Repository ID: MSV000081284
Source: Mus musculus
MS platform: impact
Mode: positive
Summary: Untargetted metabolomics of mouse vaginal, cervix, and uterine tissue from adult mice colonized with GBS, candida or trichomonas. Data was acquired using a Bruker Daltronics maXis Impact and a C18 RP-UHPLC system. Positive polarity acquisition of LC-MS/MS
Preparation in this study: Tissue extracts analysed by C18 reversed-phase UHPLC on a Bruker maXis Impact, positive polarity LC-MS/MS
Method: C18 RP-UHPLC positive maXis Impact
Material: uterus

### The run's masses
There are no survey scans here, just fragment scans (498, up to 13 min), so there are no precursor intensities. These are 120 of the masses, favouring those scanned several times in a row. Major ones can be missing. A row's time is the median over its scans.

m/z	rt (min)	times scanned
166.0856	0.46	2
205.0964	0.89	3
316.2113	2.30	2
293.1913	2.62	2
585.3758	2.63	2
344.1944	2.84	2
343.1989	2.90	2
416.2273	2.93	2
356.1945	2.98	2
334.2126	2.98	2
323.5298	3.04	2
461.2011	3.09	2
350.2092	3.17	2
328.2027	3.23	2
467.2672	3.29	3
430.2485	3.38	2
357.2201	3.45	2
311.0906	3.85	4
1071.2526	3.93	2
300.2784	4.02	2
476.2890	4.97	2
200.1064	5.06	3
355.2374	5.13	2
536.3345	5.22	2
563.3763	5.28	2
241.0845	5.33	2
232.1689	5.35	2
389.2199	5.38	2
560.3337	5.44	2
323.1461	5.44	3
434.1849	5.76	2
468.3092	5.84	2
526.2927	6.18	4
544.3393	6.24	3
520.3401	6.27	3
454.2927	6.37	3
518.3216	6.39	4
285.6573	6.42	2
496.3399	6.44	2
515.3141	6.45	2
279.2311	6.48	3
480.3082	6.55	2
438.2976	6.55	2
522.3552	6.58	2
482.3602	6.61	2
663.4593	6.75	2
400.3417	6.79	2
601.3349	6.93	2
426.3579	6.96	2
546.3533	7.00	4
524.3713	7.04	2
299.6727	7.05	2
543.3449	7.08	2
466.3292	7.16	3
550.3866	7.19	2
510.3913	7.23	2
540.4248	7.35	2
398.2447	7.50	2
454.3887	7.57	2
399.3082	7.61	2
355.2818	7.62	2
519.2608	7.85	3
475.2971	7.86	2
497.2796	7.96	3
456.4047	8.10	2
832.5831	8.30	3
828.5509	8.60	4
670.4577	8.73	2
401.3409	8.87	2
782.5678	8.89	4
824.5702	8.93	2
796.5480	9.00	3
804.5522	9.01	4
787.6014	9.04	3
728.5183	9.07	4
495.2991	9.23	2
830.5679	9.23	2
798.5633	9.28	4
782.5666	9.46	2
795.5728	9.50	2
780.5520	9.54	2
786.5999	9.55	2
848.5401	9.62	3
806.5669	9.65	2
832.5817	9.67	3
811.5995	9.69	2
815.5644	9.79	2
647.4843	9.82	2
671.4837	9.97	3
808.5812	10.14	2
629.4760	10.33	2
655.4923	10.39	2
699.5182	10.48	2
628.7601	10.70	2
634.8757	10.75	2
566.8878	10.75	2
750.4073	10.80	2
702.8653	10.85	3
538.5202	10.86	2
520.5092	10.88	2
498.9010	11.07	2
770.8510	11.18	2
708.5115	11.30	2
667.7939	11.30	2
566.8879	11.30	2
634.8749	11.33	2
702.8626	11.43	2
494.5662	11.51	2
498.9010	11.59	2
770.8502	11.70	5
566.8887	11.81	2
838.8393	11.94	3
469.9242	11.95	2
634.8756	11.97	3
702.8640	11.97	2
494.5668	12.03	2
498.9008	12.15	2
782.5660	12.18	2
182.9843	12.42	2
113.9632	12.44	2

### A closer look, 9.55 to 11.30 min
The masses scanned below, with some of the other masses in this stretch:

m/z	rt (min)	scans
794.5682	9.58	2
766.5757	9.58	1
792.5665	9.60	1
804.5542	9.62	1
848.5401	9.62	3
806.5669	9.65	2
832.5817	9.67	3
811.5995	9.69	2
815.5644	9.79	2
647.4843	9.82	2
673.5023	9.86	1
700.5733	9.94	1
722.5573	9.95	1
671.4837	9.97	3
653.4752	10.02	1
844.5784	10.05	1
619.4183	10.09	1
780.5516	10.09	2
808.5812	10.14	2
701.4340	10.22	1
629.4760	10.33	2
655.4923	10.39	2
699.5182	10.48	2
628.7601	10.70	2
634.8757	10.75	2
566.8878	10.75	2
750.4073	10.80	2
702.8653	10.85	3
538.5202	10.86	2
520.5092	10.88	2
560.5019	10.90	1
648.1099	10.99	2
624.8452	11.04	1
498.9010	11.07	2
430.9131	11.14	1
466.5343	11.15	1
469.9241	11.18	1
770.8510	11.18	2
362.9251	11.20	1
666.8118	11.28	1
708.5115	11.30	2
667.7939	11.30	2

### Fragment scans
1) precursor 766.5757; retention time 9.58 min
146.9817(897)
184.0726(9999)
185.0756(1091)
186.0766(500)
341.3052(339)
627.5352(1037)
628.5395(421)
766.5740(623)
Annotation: Ion formula probably C44H81NO7P+.
Annotated peaks: 627.5352 = C41H71O4+; 766.5740 = C44H81NO7P+ (precursor)

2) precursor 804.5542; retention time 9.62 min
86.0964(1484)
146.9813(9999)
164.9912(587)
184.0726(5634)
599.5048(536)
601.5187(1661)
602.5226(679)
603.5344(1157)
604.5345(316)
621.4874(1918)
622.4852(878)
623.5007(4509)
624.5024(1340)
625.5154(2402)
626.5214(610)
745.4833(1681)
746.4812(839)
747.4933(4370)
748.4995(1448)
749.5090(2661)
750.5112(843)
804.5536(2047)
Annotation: Ion formula probably C46H79NO8P+. A better scan would help confirm this.
Annotated peaks: 86.0964 = C5H12N+; 601.5187 = C39H69O4+; 603.5344 = C39H71O4+; 747.4933 = C43H72O8P+; 749.5090 = C43H74O8P+; 804.5536 = C46H79NO8P+ (precursor)

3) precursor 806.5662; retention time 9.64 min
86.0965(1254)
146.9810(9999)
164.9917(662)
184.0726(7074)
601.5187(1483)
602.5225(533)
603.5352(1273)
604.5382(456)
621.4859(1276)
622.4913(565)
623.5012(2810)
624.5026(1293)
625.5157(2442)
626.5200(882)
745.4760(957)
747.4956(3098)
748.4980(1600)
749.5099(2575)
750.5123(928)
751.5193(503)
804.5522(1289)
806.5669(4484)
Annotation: The ion is C46H81NO8P+. Class: Glycerophospholipids.
Annotated peaks: 86.0965 = C5H12N+; 601.5187 = C39H69O4+; 747.4956 = C43H72O8P+; 748.4980 = C43H73O8P+•; 749.5099 = C43H74O8P+; 751.5193 = C43H76O8P+; 806.5669 = C46H81NO8P+ (precursor)

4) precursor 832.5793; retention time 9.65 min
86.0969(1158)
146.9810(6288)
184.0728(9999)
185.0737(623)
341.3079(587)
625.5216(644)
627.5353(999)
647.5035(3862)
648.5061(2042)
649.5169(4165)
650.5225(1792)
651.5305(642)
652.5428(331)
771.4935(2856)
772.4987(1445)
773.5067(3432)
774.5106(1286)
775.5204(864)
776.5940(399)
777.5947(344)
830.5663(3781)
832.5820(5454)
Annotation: Likely formula C48H82NO8P ([M+H]+, ion C48H83NO8P+). A better scan would help confirm this.
Annotated peaks: 86.0969 = C5H12N+; 772.4987 = C45H73O8P+•; 773.5067 = C45H74O8P+; 775.5204 = C45H76O8P+; 832.5820 = C48H83NO8P+ (precursor)

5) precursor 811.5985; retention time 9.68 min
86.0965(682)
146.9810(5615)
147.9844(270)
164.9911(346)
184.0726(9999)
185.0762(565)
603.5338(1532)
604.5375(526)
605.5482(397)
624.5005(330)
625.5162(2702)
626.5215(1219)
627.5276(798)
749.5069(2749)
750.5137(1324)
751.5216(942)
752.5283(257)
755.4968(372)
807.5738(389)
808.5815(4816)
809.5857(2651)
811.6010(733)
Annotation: A weak lead: PC 38:4, C46H84NO8P, [M+H]+. What was isolated is the M+1 isotope of that ion.

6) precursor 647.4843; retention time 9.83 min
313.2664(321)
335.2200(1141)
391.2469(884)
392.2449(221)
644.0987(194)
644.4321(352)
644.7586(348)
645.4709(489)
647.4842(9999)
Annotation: Likely formula C37H68O7 ([M+Na]+, ion C37H68NaO7+).
Annotated peaks: 391.2469 = C21H36NaO5+; 647.4842 = C37H68NaO7+ (precursor)

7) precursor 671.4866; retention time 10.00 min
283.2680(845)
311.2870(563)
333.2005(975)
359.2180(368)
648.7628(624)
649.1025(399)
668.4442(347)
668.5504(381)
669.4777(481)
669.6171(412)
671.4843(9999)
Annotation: Ion formula probably C39H68NaO7+. A better scan would help confirm this.

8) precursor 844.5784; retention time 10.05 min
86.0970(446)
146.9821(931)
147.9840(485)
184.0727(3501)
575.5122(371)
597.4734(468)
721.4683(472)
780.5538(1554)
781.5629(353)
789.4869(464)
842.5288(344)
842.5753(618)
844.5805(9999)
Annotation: Ion formula probably C49H83NO8P+.
Annotated peaks: 86.0970 = C5H12N+; 575.5122 = C34H72O4P+; 721.4683 = C40H68NO8P+•; 780.5538 = C44H79NO8P+

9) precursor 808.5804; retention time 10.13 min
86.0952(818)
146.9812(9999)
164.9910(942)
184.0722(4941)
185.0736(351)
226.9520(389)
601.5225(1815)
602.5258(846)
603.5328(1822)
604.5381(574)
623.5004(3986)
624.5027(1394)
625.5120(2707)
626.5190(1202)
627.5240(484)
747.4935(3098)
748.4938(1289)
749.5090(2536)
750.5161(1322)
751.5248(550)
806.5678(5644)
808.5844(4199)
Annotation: Ion formula probably C44H84NNaO8P+.
Annotated peaks: 86.0952 = C5H12N+; 146.9812 = C2H5NaO4P+; 164.9910 = C2H7NaO5P+; 626.5190 = C35H74NNaO4P+; 749.5090 = C41H75NaO8P+; 750.5161 = C41H76NaO8P+•; 751.5248 = C41H77NaO8P+; 808.5844 = C44H84NNaO8P+ (precursor)

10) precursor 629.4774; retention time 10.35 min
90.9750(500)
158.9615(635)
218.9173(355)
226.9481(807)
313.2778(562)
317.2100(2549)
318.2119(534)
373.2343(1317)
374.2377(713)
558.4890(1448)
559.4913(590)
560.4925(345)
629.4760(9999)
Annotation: Ion formula probably C37H66NaO6+. A better scan would help confirm this.

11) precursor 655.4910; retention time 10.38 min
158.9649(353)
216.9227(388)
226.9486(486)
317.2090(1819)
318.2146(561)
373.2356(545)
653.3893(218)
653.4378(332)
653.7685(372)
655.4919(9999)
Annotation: Ion formula probably C39H68NaO6+.

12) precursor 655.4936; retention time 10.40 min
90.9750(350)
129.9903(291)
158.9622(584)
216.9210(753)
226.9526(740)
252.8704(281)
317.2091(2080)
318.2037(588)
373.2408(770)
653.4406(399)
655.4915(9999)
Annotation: Ion formula probably C39H68NaO6+. A better scan would help confirm this.

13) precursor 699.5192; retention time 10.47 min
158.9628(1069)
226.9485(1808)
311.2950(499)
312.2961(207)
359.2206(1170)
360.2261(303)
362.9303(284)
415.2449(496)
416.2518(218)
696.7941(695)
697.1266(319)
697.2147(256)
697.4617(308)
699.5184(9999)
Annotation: Reads as inorganic or metal-containing ion. A better scan would help confirm this.

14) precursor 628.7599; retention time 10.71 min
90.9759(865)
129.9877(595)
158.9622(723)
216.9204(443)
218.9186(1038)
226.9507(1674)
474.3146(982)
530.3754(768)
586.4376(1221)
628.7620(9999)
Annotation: Reads as inorganic or metal-containing ion.

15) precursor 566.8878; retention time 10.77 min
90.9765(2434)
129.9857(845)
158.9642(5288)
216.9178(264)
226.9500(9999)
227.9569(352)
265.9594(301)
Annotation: Reads as salt cluster ion.

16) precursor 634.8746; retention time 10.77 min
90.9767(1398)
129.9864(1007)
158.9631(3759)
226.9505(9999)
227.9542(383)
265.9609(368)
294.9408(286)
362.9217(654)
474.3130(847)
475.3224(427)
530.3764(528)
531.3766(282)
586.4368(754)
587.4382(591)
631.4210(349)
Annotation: Reads as salt cluster ion.

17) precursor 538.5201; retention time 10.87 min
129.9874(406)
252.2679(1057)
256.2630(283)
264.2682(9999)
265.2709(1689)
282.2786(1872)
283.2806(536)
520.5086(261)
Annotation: Lipid: Cer 18:1;O2/16:0 (C34H67NO3, [M+H]+).
Annotated peaks: 252.2679 = C17H34N+; 264.2682 = C18H34N+; 282.2786 = C18H36NO+

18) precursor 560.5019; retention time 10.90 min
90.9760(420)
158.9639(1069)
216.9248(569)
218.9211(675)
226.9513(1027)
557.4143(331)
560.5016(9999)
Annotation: Elutes with scan 17, and together they fit one molecule, C34H67NO3, as [M+H]+ there and [M+Na]+ here. The ion is then C34H67NNaO3+.

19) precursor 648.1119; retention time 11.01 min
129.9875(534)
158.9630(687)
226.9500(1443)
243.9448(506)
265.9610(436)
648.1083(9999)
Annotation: Reads as inorganic or metal-containing ion.

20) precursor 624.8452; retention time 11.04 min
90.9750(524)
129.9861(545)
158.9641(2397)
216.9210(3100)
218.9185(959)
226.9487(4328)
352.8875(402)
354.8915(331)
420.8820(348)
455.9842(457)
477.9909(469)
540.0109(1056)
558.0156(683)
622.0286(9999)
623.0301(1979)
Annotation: Reads as inorganic or metal-containing ion. A better scan would help confirm this.

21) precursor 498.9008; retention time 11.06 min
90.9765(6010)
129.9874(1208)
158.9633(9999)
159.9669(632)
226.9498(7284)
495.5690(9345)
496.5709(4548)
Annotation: Reads as salt cluster ion.

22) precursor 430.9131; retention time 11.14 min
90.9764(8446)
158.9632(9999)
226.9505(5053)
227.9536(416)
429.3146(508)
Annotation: Reads as salt cluster ion.

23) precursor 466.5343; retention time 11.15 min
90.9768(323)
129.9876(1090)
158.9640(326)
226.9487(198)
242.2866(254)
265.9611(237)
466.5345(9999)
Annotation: Reads as inorganic or metal-containing ion.

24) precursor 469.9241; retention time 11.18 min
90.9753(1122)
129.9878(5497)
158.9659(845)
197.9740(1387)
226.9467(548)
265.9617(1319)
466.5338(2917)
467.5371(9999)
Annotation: Reads as inorganic or metal-containing ion.

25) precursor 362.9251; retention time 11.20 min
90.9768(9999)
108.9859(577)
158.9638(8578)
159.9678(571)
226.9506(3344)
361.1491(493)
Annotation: Reads as salt cluster ion.

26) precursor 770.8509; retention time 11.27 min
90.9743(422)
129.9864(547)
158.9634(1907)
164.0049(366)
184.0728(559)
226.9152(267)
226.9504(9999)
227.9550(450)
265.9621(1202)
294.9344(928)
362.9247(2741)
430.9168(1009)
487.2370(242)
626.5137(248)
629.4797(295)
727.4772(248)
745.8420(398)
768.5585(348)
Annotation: Reads as salt cluster ion. A better scan would help confirm this.

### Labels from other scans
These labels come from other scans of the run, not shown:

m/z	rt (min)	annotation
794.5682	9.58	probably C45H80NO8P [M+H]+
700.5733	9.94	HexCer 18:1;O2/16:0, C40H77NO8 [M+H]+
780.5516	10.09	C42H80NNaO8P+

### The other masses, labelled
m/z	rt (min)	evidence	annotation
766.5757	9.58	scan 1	tentatively C44H81NO7P+
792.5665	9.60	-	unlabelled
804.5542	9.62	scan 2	tentatively C46H79NO8P+
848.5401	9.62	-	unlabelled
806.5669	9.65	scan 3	C46H81NO8P+
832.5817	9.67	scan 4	probably C48H82NO8P [M+H]+
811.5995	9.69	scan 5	perhaps an isotope peak of C46H85NO8P+
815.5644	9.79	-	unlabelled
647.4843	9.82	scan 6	probably C37H68O7 [M+Na]+
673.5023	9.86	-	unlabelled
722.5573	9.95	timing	probably [M+Na]+ of the molecule that gives 700.5733 (HexCer 18:1;O2/16:0)
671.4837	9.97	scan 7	tentatively C39H68NaO7+
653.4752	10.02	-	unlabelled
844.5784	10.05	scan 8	tentatively C49H83NO8P+
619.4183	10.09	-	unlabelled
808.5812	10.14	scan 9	tentatively C44H84NNaO8P+
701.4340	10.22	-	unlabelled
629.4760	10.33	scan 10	tentatively C37H66NaO6+
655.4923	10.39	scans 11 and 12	tentatively C39H68NaO6+
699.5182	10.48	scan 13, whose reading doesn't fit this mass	unlabelled
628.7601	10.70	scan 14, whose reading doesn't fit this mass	unlabelled
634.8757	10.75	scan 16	probably a salt cluster ion
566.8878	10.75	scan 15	probably a salt cluster ion
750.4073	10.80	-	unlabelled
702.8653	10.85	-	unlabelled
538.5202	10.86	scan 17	Cer 18:1;O2/16:0, C34H67NO3 [M+H]+
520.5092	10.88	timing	probably [M+H-H2O]+ of the molecule that gives 538.5202 (Cer 18:1;O2/16:0)
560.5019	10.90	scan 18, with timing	probably [M+Na]+ of the molecule that gives 538.5202 (Cer 18:1;O2/16:0)
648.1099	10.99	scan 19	probably an inorganic or metal-containing ion
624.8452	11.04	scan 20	probably an inorganic or metal-containing ion
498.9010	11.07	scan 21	probably a salt cluster ion
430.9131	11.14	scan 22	probably a salt cluster ion
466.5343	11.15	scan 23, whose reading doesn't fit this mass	unlabelled
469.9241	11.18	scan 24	probably an inorganic or metal-containing ion
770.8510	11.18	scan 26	probably a salt cluster ion
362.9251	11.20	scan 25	probably a salt cluster ion
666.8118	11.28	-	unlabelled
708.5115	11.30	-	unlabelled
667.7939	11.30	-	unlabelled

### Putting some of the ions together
- At 9.94 min, 2 masses probably come from one molecule, HexCer 18:1;O2/16:0 (C40H77NO8): 700.5733 [M+H]+ and 722.5573 [M+Na]+.
- At 10.86 min, 3 masses probably come from one molecule, Cer 18:1;O2/16:0 (C34H67NO3): 538.5202 [M+H]+, 560.5019 [M+Na]+ and 520.5092 [M+H-H2O]+.